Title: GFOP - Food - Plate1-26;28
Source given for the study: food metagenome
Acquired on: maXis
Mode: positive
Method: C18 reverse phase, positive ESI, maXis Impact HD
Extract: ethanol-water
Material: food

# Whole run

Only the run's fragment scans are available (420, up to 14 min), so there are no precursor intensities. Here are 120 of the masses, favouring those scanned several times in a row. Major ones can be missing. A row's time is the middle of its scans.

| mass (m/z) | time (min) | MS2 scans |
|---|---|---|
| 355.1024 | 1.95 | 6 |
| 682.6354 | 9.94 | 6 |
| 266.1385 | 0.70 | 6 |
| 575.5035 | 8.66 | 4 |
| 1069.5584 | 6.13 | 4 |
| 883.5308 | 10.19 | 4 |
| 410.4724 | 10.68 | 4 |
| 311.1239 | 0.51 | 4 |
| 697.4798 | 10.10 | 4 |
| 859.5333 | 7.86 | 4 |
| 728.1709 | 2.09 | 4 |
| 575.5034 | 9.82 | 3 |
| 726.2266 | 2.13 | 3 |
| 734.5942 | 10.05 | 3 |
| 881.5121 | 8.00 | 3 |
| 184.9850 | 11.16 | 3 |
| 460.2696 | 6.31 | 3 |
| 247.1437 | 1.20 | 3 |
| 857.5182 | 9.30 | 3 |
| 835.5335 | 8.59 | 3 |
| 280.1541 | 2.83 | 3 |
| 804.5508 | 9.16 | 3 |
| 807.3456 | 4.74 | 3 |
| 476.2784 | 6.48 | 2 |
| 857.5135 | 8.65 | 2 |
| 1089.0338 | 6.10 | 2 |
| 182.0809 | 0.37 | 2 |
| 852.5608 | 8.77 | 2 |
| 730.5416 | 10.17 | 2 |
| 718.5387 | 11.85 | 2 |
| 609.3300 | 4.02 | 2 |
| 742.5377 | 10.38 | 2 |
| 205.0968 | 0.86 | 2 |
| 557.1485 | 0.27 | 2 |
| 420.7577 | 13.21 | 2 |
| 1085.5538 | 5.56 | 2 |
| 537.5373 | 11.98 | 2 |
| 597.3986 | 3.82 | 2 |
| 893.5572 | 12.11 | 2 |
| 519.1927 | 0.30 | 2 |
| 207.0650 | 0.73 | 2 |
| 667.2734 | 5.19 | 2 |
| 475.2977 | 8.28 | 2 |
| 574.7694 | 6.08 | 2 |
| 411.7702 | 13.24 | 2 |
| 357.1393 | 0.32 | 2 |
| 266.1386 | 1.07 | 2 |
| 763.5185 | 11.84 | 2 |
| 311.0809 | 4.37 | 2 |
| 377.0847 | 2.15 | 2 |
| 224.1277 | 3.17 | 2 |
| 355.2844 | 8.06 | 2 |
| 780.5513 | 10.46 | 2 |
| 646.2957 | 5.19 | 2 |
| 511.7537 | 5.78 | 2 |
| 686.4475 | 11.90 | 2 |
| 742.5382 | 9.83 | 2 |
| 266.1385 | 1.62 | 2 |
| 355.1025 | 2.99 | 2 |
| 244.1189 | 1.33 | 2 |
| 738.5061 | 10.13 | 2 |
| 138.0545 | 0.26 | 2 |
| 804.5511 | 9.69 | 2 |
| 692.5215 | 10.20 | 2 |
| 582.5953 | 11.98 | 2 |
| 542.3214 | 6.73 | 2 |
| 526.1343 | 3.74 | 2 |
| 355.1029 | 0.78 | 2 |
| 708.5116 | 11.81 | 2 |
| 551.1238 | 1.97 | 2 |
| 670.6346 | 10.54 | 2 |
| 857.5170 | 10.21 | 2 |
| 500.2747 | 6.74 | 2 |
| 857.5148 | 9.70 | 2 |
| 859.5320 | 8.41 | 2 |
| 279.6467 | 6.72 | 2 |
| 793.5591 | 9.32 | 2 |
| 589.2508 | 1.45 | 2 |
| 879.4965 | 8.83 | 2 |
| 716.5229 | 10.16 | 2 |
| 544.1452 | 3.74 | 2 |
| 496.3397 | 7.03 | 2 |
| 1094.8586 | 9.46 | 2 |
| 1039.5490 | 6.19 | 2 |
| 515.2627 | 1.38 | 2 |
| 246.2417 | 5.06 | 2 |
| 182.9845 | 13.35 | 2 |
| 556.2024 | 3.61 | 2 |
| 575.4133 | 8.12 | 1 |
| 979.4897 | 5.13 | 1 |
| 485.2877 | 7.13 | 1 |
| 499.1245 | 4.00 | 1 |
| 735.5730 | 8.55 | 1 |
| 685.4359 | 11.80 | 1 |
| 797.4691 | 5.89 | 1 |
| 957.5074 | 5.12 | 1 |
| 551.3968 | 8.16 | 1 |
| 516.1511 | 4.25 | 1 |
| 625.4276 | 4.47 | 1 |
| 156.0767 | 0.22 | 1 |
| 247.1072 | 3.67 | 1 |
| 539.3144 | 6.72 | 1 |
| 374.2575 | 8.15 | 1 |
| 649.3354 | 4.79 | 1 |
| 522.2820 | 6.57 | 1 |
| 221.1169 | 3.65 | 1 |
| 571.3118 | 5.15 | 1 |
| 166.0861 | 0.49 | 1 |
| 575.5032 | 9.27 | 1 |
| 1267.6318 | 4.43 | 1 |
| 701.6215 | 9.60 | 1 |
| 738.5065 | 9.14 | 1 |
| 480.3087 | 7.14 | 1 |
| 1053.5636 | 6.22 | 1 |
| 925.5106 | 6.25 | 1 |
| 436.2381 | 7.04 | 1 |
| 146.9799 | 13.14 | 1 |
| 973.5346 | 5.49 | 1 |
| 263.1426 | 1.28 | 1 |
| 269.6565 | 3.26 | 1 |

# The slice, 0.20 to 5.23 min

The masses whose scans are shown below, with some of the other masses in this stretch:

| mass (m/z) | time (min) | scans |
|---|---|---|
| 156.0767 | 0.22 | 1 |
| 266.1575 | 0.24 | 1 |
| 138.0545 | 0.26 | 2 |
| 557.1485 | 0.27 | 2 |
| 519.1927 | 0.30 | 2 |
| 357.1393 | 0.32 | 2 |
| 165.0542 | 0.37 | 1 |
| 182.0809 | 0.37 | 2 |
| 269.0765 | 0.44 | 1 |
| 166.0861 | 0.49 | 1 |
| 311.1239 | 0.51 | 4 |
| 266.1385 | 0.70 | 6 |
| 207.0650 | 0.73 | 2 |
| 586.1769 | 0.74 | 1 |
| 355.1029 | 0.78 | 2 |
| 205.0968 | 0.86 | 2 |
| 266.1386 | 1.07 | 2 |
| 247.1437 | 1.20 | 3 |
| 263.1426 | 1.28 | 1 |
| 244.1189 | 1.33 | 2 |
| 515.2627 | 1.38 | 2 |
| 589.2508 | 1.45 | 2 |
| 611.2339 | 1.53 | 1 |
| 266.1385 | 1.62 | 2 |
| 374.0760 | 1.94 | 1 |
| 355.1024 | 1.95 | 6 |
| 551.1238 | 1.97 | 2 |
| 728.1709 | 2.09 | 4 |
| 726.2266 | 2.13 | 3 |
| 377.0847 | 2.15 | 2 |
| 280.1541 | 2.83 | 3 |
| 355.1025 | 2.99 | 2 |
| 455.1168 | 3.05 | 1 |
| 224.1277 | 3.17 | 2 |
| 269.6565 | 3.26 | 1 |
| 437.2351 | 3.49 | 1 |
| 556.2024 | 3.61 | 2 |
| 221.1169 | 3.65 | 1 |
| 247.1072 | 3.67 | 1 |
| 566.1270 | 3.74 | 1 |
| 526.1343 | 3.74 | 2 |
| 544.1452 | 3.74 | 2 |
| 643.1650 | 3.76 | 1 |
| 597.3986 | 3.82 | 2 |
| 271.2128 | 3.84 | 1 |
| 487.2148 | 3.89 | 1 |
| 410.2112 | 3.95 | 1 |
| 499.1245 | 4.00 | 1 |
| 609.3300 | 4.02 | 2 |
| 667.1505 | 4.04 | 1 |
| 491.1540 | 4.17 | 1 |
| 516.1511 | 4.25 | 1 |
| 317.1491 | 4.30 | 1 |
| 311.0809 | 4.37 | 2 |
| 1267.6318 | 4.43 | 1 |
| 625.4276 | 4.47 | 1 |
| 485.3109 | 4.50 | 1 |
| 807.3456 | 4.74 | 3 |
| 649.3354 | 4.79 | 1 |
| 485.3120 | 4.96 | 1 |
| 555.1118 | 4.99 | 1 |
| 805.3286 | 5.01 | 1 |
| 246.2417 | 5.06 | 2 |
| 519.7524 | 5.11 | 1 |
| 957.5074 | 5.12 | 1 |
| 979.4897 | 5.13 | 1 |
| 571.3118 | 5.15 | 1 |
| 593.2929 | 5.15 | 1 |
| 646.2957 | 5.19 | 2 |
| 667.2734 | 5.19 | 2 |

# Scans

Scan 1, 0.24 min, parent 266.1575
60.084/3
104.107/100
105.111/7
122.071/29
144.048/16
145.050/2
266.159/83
[M]+ of C11H24NO6; a weak lead is C[N+](C)(C)CCOC1OC(CO)C(O)C(O)C1O or something close to it.
Peak formulas, by exact mass:
- 104.107 = C5H14NO+ loss of C6H10O5
- 266.159 = C11H24NO6+ (precursor)

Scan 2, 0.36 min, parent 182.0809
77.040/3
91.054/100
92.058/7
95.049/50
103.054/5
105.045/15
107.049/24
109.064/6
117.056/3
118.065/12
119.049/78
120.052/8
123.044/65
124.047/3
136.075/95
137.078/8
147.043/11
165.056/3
Tyrosine, C9H11NO3, [M+H]+, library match (level 2). SMILES NC(Cc1ccc(O)cc1)C(=O)O.
Peak formulas, by exact mass:
- 91.054 = C7H7+ benzyl/tropylium
- 95.049 = C6H7O+ loss of C3H5NO2
- 103.054 = C8H7+ loss of CH5NO3
- 107.049 = C7H7O+ hydroxybenzyl
- 109.064 = C7H9O+ loss of C2H3NO2
- 118.065 = C8H8N+ loss of CH2O2 + H2O
- 119.049 = C8H7O+ loss of CH5NO2
- 123.044 = C7H7O2+ loss of C2H5NO
- 136.075 = C8H10NO+ tyrosine immonium
- 147.043 = C9H7O2+ loss of H2O + NH3

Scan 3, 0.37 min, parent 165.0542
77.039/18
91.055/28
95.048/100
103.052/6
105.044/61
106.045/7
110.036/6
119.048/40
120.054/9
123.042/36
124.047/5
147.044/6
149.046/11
Appears at about the same time as scan 2, and the two masses fit one molecule, C9H11NO3, as [M+H]+ there and [M+H-NH3]+ here. That would make the ion C9H9O3+.
Peak formulas, by exact mass:
- 77.039 = C6H5+ loss of C3H4O3
- 95.048 = C6H7O+ loss of C3H2O2
- 119.048 = C8H7O+ loss of CH2O2
- 147.044 = C9H7O2+ loss of H2O

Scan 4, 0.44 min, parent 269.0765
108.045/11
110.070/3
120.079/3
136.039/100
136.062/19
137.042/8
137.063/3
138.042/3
Ion formula probably C11H13N2O6+.
Peak formulas, by exact mass:
- 108.045 = C6H6NO+ loss of C5H7NO5
- 136.039 = C7H6NO2+ loss of C4H7NO4

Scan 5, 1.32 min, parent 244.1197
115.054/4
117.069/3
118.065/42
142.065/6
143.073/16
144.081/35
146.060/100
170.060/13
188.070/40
No formula scored well. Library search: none.

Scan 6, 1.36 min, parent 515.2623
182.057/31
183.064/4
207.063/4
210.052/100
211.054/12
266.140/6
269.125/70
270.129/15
Ion formula probably C28H36N4NaO4+.
Peak formulas, by exact mass:
- 182.057 = C10H9NNaO+
- 210.052 = C11H9NNaO2+

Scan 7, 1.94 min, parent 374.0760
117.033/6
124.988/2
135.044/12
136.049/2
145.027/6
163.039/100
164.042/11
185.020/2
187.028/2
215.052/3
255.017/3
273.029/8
No formula scored well. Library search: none.

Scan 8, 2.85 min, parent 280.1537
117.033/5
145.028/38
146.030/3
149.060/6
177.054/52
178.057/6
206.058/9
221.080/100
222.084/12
Likely Feruloylcholine, COc1cc(C=CC(=O)OCC[N+](C)(C)C)ccc1O (C15H22NO4, [M]+).
Peak formulas, by exact mass:
- 117.033 = C8H5O+ loss of C7H17NO3
- 145.028 = C9H5O2+
- 149.060 = C9H9O2+ loss of C6H13NO2
- 177.054 = C10H9O3+ feruloyl acylium
- 221.080 = C12H13O4+ loss of C3H9N
Ranked candidates for C15H22NO4 [M]+:
- Feruloylcholine, COc1cc(C=CC(=O)OCC[N+](C)(C)C)ccc1O 77%
- COc1ccc(C=CC(=O)OCC[N+](C)(C)C)cc1O 5%
- other 18%

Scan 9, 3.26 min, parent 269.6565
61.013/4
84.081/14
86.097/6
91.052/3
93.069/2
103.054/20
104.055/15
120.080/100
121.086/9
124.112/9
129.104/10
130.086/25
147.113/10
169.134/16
No formula scored well. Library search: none.

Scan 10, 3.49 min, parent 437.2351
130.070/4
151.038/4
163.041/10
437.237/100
Ion formula probably C18H38NaO10+. Another ion of the same compound would help confirm this.

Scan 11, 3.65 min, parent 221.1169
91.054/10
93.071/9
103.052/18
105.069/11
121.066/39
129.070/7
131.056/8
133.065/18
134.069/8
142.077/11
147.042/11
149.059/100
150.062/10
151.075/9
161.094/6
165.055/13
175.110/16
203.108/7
Ion formula probably C13H17O3+. Another ion of the same compound would help confirm this.
Peak formulas, by exact mass:
- 91.054 = C7H7+ loss of C6H10O3
- 105.069 = C8H9+ loss of C5H8O3
- 129.070 = C10H9+ loss of C3H8O3
- 133.065 = C9H9O+ loss of C4H8O2
- 142.077 = C11H10+•
- 149.059 = C9H9O2+ loss of C4H8O
- 151.075 = C9H11O2+ loss of C4H6O
- 165.055 = C9H9O3+ loss of C4H8

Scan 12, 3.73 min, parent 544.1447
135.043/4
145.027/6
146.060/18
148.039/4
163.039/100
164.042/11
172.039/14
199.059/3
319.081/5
[M+H]+ of C26H25NO12; a weak lead is O=C(C=Cc1ccc(O)c(O)c1)OC1CC(O)(C(=O)O)CC(O)C1OC(=O)CC1(O)C(=O)Nc2ccccc21 or something close to it. Class: Organooxygen compounds.
Peak formulas, by exact mass:
- 135.043 = C8H7O2+
- 145.027 = C9H5O2+
- 146.060 = C9H8NO+
- 148.039 = C8H6NO2+
- 163.039 = C9H7O3+
- 172.039 = C10H6NO2+
- 319.081 = C16H15O7+
Ranked candidates for C26H25NO12 [M+H]+:
- O=C(C=Cc1ccc(O)c(O)c1)OC1CC(O)(C(=O)O)CC(O)C1OC(=O)CC1(O)C(=O)Nc2ccccc21 21%
- O=C(C=Cc1ccc(O)c(O)c1)OC1CC(O)(C(=O)O)CC(OC(=O)CC2(O)C(=O)Nc3ccccc32)C1O 18%
- O=C(C=Cc1ccc(O)c(O)c1)OC1C(O)CC(O)(C(=O)O)CC1OC(=O)CC1(O)C(=O)Nc2ccccc21 (in silico) 4%
- other 57%

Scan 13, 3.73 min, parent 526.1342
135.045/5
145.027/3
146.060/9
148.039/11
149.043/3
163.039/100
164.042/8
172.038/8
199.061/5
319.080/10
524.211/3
Ion formula probably C26H24NO11+.
Peak formulas, by exact mass:
- 146.060 = C9H8NO+
- 148.039 = C8H6NO2+
- 163.039 = C9H7O3+
- 172.038 = C10H6NO2+
- 319.080 = C16H15O7+
Ranked candidates:
- O=C(C=Cc1ccc(O)c(O)c1)OC1CC(O)(C(=O)O)CC(O)C1OC(=O)CC1(O)C(=O)Nc2ccccc21 as [M+H-H2O]+ 21%
- O=C(C=Cc1ccc(O)c(O)c1)OC1CC(O)(C(=O)O)CC(OC(=O)CC2(O)C(=O)Nc3ccccc32)C1O as [M+H-H2O]+ 12%
- O=C(C=Cc1ccc(O)c(O)c1)OC1CC(C(=O)O)=CC(OC(=O)CC2(O)C(=O)Nc3ccccc32)C1O as [M+H]+ (in silico) 4%
- other 63%

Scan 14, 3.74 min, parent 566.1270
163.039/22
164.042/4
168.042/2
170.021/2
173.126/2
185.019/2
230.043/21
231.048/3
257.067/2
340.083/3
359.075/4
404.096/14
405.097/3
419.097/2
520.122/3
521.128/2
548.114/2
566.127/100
Appears at about the same time as scan 12, and together they fit one molecule, C26H25NO12, as [M+H]+ there and [M+Na]+ here. The ion is then C26H25NNaO12+.
Peak formulas, by exact mass:
- 163.039 = C9H7O3+
- 168.042 = C9H7NNaO+
- 170.021 = C8H5NNaO2+
- 230.043 = C10H9NNaO4+
- 419.097 = C20H19O10+ loss of C6H6NNaO2
- 520.122 = C25H23NNaO10+ loss of CH2O2
- 548.114 = C26H23NNaO11+ loss of H2O
- 566.127 = C26H25NNaO12+ (precursor)
Ranked candidates for C26H25NO12 [M+Na]+:
- O=C(C=Cc1ccc(O)c(O)c1)OC1CC(O)(C(=O)O)CC(OC(=O)CC2(O)C(=O)Nc3ccccc32)C1O 26%
- O=C(C=Cc1ccc(O)c(O)c1)OC1CC(O)(C(=O)O)CC(O)C1OC(=O)CC1(O)C(=O)Nc2ccccc21 24%
- O=C(C=Cc1ccc(O)c(O)c1)OC1C(O)CC(O)(C(=O)O)CC1OC(=O)CC1(O)C(=O)Nc2ccccc21 (in silico) 3%
- other 47%

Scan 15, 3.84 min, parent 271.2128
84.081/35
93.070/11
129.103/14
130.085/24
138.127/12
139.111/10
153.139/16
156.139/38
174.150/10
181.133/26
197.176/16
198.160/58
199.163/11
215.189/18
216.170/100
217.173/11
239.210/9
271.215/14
Fragments with one fitting formula: 156.139 C9H18NO+, 153.139 C9H17N2+, 138.127 C9H16N+, 129.103 C6H13N2O+, 93.070 C7H9+, 84.081 C5H10N+. Tentative formulas, best first: C13H27N4O2+ 0.26. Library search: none.

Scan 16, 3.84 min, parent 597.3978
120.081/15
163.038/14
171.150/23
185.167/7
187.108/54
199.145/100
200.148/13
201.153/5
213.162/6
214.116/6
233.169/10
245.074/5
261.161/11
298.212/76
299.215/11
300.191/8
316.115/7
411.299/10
Fragments with one fitting formula: 171.150 C9H19N2O+, 120.081 C8H10N+. No formula scored well. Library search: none.

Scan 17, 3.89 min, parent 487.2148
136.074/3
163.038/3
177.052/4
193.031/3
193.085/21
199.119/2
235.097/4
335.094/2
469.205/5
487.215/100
Likely formula C21H36O11 ([M+Na]+, ion C21H36NaO11+). A better scan would help confirm this.
Peak formulas, by exact mass:
- 163.038 = C9H7O3+
- 177.052 = C8H10NaO3+
- 193.031 = C4H10NaO7+
- 193.085 = C11H13O3+
- 235.097 = C13H15O4+
- 335.094 = C11H20NaO10+ loss of C10H16O
- 469.205 = C21H34NaO10+ loss of H2O
- 487.215 = C21H36NaO11+ (precursor)

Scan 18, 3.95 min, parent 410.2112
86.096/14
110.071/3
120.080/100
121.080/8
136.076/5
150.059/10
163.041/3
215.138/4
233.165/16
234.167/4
Likely formula C20H31N3O4S ([M+H]+, ion C20H32N3O4S+).
Peak formulas, by exact mass:
- 86.096 = C5H12N+
- 120.080 = C8H10N+
- 136.076 = C8H10NO+
- 150.059 = C5H12NO2S+
- 215.138 = C10H19N2O3+ loss of C10H13NOS
- 233.165 = C14H21N2O+ loss of C6H11NO3S
Ranked candidates for C20H31N3O4S [M+H]+:
- Leu-Phe-Met, CSCCC(NC(=O)C(Cc1ccccc1)NC(=O)C(N)CC(C)C)C(=O)O 6%
- Ile-Phe-Met, CCC(C)C(N)C(=O)NC(Cc1ccccc1)C(=O)NC(CCSC)C(=O)O 6%
- other 88%

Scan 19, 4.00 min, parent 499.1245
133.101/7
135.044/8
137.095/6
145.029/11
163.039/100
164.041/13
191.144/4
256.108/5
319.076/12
Tentatively Isochlorogenic acid A, O=C(C=Cc1ccc(O)c(O)c1)OC1CC(O)(C(=O)O)CC(OC(=O)C=Cc2ccc(O)c(O)c2)C1O (C25H24O12, [M+H-H2O]+). Class: Organooxygen compounds.
Peak formulas, by exact mass:
- 133.101 = C10H13+
- 135.044 = C8H7O2+
- 137.095 = C9H13O+
- 163.039 = C9H7O3+
Ranked candidates:
- Isochlorogenic acid A, O=C(C=Cc1ccc(O)c(O)c1)OC1CC(O)(C(=O)O)CC(OC(=O)C=Cc2ccc(O)c(O)c2)C1O as [M+H-H2O]+ 63%
- 3,4-di-O-caffeoylquinic acid, O=C(C=Cc1ccc(O)c(O)c1)OC1CC(O)(C(=O)O)CC(O)C1OC(=O)C=Cc1ccc(O)c(O)c1 as [M+H-H2O]+ 6%
- Cynarin, O=C(C=Cc1ccc(O)c(O)c1)OC1CC(OC(=O)C=Cc2ccc(O)c(O)c2)(C(=O)O)CC(O)C1O as [M+H-H2O]+ 6%
- 3,4-Dicaffeoyl-1,5-quinolactone, O=C(C=Cc1ccc(O)c(O)c1)OC1CC2(O)CC(OC2=O)C1OC(=O)C=Cc1ccc(O)c(O)c1 as [M+H]+ 5%
- other 20%

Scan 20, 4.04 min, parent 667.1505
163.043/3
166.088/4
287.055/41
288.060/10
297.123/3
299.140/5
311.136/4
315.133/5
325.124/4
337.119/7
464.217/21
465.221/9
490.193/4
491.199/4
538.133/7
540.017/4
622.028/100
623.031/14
The ion is C29H31O18+. A better scan would help confirm this. Some main peaks are unassigned, so the spectrum may be mixed.

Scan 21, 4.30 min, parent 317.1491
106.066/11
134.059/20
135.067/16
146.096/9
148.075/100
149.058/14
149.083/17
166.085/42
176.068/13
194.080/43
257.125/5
Likely formula C17H20N2O4 ([M+H]+, ion C17H21N2O4+).
Peak formulas, by exact mass:
- 106.066 = C7H8N+
- 135.067 = C8H9NO+•
- 146.096 = C10H12N+ loss of C7H9NO4
- 148.075 = C9H10NO+ loss of C8H11NO3
- 149.083 = C9H11NO+•
- 166.085 = C9H12NO2+ loss of C8H9NO2
- 194.080 = C10H12NO3+ loss of C7H9NO
Ranked candidates for C17H20N2O4 [M+H]+:
- Cc1c(C=O)[nH]c(Cc2[nH]c(C=O)c(C)c2CCC(=O)O)c1C (in silico) 13%
- Cc1c(C=O)[nH]c(Cc2[nH]c(C=O)c(CCC(=O)O)c2C)c1C (in silico) 3%
- other 84%

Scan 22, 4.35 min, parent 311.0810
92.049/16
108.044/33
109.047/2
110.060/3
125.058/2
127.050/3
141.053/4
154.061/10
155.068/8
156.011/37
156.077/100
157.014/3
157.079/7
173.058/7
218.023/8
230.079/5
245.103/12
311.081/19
Likely Sulfadimethoxine, COc1cc(NS(=O)(=O)c2ccc(N)cc2)nc(OC)n1 (C12H14N4O4S, [M+H]+).
Peak formulas, by exact mass:
- 92.049 = C6H6N+
- 108.044 = C6H6NO+
- 154.061 = C6H8N3O2+ loss of C6H7NO2S
- 156.011 = C6H6NO2S+ loss of C6H9N3O2
- 156.077 = C6H10N3O2+ loss of C6H5NO2S
- 218.023 = C6H8N3O4S+ loss of C6H7N
- 245.103 = C12H13N4O2+ loss of H2O2S
- 311.081 = C12H15N4O4S+ (precursor)
Ranked candidates for C12H14N4O4S [M+H]+:
- Sulfadimethoxine, COc1cc(NS(=O)(=O)c2ccc(N)cc2)nc(OC)n1 79%
- sulphamoprine, COc1cc(OC)nc(NS(=O)(=O)c2ccc(N)cc2)n1 9%
- Sulfadoxine, COc1ncnc(NS(=O)(=O)c2ccc(N)cc2)c1OC 5%
- other 7%

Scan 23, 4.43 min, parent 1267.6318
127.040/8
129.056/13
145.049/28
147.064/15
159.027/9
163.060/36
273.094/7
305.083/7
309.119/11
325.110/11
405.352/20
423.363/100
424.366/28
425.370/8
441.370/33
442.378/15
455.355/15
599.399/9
[M+H]+ of C60H98O28; a weak lead is CC1OC(OC2C(OC3C(OC4CCC5(C)C(CCC6(C)C5CC=C5C7CC(C)(C)CC(OC8OC(CO)C(O)C(O)C8OC8OC(CO)C(O)C(O)C8O)C7(C)CCC56C)C4(C)CO)OC(C(=O)O)C(O)C3O)OC(CO)C(O)C2O)C(O)C(O)C1O or something close to it. Class: Prenol lipids.
Peak formulas, by exact mass:
- 127.040 = C6H7O3+
- 145.049 = C6H9O4+
- 163.060 = C6H11O5+
- 325.110 = C12H21O10+
- 405.352 = C30H45+
- 423.363 = C30H47O+
- 441.370 = C30H49O2+
- 442.378 = C30H50O2+•

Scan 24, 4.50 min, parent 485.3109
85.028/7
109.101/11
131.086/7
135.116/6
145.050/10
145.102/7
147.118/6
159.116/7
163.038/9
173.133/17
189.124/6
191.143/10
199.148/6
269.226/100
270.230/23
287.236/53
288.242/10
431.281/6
Likely formula C26H44O8 ([M+H]+, ion C26H45O8+). Some main peaks are unassigned, so the spectrum may be mixed.

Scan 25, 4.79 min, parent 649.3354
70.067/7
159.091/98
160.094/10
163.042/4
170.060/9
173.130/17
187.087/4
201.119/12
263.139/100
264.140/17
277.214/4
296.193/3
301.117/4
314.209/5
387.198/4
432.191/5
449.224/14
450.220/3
Ion formula probably C34H45N6O7+.
Peak formulas, by exact mass:
- 159.091 = C10H11N2+
- 170.060 = C11H8NO+
- 187.087 = C11H11N2O+
- 263.139 = C14H19N2O3+
- 432.191 = C25H26N3O4+
- 449.224 = C23H33N2O7+
Ranked candidates for C34H44N6O7 [M+H]+:
- CC(C)CC(NC(=O)C(CO)NC(=O)C(N)Cc1c[nH]c2ccccc12)C(=O)N1CCCC1C(=O)NC(Cc1ccccc1)C(=O)O (in silico) 11%
- other 89%

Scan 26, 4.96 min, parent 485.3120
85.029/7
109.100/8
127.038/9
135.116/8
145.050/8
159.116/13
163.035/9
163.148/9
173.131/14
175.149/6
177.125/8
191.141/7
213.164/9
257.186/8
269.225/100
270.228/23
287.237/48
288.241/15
Likely formula C26H44O8 ([M+H]+, ion C26H45O8+). Some main peaks are unassigned, so the spectrum may be mixed.

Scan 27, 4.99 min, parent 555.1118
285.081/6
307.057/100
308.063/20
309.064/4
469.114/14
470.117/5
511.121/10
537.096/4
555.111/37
Likely Biochanin A 7-(6-malonylglucoside), COc1ccc(-c2coc3cc(OC4OC(COC(=O)CC(=O)O)C(O)C(O)C4O)cc(O)c3c2=O)cc1 or a close isomer (C25H24O13, [M+Na]+).
Peak formulas, by exact mass:
- 285.081 = C9H17O10+
- 307.057 = C16H12NaO5+
- 469.114 = C24H21O10+ loss of CH3NaO3
- 511.121 = C24H24NaO11+ loss of CO2
- 555.111 = C25H24NaO13+ (precursor)
Ranked candidates for C25H24O13 [M+Na]+:
- Biochanin A 7-(6-malonylglucoside), COc1ccc(-c2coc3cc(OC4OC(COC(=O)CC(=O)O)C(O)C(O)C4O)cc(O)c3c2=O)cc1 7%
- COc1ccc(-c2cc(=O)c3c(O)cc(OC4OC(COC(=O)CC(=O)O)C(O)C(O)C4O)cc3o2)cc1 6%
- other 87%

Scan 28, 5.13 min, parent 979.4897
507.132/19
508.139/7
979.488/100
Ion formula probably C48H76NaO19+.

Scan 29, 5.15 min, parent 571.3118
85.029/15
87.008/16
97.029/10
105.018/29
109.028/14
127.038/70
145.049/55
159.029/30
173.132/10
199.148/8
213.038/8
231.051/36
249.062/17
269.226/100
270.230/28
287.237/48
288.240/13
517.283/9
Ion formula probably C29H47O11+.
Peak formulas, by exact mass:
- 85.029 = C4H5O2+
- 87.008 = C3H3O3+
- 105.018 = C3H5O4+
- 109.028 = C6H5O2+
- 127.038 = C6H7O3+
- 145.049 = C6H9O4+
- 159.029 = C6H7O5+
- 173.132 = C13H17+
- 199.148 = C15H19+
- 213.038 = C9H9O6+
- 269.226 = C20H29+
- 287.237 = C20H31O+

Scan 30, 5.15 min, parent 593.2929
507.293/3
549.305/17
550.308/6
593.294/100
Ion formula probably C29H46NaO11+.
Peak formulas, by exact mass:
- 507.293 = C26H44NaO8+ loss of C3H2O3
- 549.305 = C28H46NaO9+ loss of CO2
- 593.294 = C29H46NaO11+ (precursor)

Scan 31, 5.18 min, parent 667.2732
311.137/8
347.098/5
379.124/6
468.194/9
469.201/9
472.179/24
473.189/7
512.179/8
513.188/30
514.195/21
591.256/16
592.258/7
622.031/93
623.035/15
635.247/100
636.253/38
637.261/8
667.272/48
Likely formula C35H40N4O8 ([M+Na]+, ion C35H40N4NaO8+). Class: Tetrapyrroles and derivatives.
Peak formulas, by exact mass:
- 635.247 = C34H36N4NaO7+ loss of CH4O
- 637.261 = C34H38N4NaO7+ loss of CH2O
- 667.272 = C35H40N4NaO8+ (precursor)
Ranked candidates for C35H40N4O8 [M+Na]+:
- C=CC1=C(C)C(Cc2[nH]c(C3c4[nH]c(Cc5[nH]c(C=O)c(C)c5CCO)c(C)c4C(=O)C3C(=O)OC)c(CCC(=O)O)c2C)NC1=O 25%
- other 75%

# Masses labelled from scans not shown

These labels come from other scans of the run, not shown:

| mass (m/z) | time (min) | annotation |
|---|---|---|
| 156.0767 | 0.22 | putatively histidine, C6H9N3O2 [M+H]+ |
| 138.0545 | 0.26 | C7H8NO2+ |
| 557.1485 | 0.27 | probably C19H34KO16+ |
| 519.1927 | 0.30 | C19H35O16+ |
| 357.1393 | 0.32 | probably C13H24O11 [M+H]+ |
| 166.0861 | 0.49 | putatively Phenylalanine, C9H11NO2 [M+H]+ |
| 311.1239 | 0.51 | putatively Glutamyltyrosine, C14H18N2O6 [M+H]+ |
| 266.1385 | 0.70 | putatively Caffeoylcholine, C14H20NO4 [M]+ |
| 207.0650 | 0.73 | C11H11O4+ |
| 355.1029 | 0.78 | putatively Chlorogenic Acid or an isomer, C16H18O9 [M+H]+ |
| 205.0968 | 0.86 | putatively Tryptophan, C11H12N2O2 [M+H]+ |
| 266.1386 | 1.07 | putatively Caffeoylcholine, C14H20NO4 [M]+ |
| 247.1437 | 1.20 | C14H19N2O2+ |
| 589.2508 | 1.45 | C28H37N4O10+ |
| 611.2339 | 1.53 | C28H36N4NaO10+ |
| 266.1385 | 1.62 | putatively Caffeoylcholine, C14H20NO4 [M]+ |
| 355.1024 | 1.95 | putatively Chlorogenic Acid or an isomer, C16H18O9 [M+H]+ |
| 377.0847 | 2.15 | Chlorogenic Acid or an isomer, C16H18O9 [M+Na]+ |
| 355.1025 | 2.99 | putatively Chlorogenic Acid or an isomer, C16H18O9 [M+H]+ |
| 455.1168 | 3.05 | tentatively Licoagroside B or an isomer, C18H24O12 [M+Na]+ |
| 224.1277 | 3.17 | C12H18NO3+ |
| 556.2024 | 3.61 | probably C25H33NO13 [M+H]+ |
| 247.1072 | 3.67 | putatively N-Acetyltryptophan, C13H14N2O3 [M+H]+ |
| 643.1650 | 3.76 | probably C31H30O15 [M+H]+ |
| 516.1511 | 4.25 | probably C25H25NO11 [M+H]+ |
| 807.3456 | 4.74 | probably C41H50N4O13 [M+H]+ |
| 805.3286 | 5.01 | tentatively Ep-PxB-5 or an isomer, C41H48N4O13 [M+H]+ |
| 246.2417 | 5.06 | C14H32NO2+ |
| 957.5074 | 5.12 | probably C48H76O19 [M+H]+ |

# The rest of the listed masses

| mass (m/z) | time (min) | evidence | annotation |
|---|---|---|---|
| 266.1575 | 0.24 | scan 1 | tentatively C[N+](C)(C)CCOC1OC(CO)C(O)C(O)C1O or an isomer, C11H24NO6 [M]+ |
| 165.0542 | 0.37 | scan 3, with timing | probably [M+H-NH3]+ of the molecule that gives 182.0809 (putatively Tyrosine) |
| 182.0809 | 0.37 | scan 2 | putatively Tyrosine, C9H11NO3 [M+H]+ |
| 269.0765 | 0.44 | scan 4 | tentatively C11H13N2O6+ |
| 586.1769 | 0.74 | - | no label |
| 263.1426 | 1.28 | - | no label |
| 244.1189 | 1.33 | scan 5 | no label |
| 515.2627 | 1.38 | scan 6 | tentatively C28H36N4NaO4+ |
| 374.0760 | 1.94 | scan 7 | no label |
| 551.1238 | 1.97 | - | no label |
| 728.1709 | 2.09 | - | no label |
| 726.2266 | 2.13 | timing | probably [2M+NH4]+ of the molecule that gives 377.0847 (Chlorogenic Acid or an isomer) |
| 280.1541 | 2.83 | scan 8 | likely Feruloylcholine, C15H22NO4 [M]+ |
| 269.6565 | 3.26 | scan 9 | no label |
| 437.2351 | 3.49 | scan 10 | tentatively C18H38NaO10+ |
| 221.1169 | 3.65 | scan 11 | tentatively C13H17O3+ |
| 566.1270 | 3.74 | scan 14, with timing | probably [M+Na]+ of the molecule that gives 544.1452 (C26H25NO12) |
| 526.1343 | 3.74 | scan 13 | tentatively C26H24NO11+ |
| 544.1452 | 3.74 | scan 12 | tentatively O=C(C=Cc1ccc(O)c(O)c1)OC1CC(O)(C(=O)O)CC(O)C1OC(=O)CC1(O)C(=O)Nc2ccccc21 or an isomer, C26H25NO12 [M+H]+ |
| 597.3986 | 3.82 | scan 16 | no label |
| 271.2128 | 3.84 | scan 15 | no label |
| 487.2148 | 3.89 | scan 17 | probably C21H36O11 [M+Na]+ |
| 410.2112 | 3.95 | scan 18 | probably C20H31N3O4S [M+H]+ |
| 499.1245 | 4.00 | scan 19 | tentatively Isochlorogenic acid A, C25H24O12 [M+H-H2O]+ |
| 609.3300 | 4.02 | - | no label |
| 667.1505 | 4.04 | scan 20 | probably C29H31O18+ (the spectrum may be mixed) |
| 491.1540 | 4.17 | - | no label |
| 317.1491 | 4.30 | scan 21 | probably C17H20N2O4 [M+H]+ |
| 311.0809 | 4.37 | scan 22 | likely Sulfadimethoxine, C12H14N4O4S [M+H]+, often an added standard |
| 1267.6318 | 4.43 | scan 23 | tentatively CC1OC(OC2C(OC3C(OC4CCC5(C)C(CCC6(C)C5CC=C5C7CC(C)(C)CC(OC8OC(CO)C(O)C(O)C8OC8OC(CO)C(O)C(O)C8O)C7(C)CCC56C)C4(C)CO)OC(C(=O)O)C(O)C3O)OC(CO)C(O)C2O)C(O)C(O)C1O or an isomer, C60H98O28 [M+H]+ |
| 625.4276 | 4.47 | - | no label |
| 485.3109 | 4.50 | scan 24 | probably C26H44O8 [M+H]+ (the spectrum may be mixed) |
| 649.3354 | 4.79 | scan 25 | tentatively C34H45N6O7+ |
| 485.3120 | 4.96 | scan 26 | probably C26H44O8 [M+H]+ (the spectrum may be mixed) |
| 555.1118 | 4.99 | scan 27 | likely Biochanin A 7-(6-malonylglucoside) or an isomer, C25H24O13 [M+Na]+ |
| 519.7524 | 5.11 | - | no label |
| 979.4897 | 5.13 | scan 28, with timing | probably [M+Na]+ of the molecule that gives 957.5074 (C48H76O19) |
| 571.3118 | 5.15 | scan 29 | tentatively C29H47O11+ |
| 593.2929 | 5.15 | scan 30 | tentatively C29H46NaO11+ |
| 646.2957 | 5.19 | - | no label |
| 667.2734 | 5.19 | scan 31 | probably C35H40N4O8 [M+Na]+ |

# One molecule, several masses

- At 0.37 min, 2 masses probably come from one molecule, putatively Tyrosine (C9H11NO3): 182.0809 [M+H]+ and 165.0542 [M+H-NH3]+.
- At 2.15 min, 2 masses probably come from one molecule, Chlorogenic Acid or an isomer (C16H18O9): 377.0847 [M+Na]+ and 726.2266 [2M+NH4]+.
- At 3.74 min, 2 masses probably come from one molecule, tentatively O=C(C=Cc1ccc(O)c(O)c1)OC1CC(O)(C(=O)O)CC(O)C1OC(=O)CC1(O)C(=O)Nc2ccccc21 or an isomer (C26H25NO12): 544.1452 [M+H]+ and 566.1270 [M+Na]+.
- At 5.12 min, 2 masses probably come from one molecule, C48H76O19: 957.5074 [M+H]+ and 979.4897 [M+Na]+.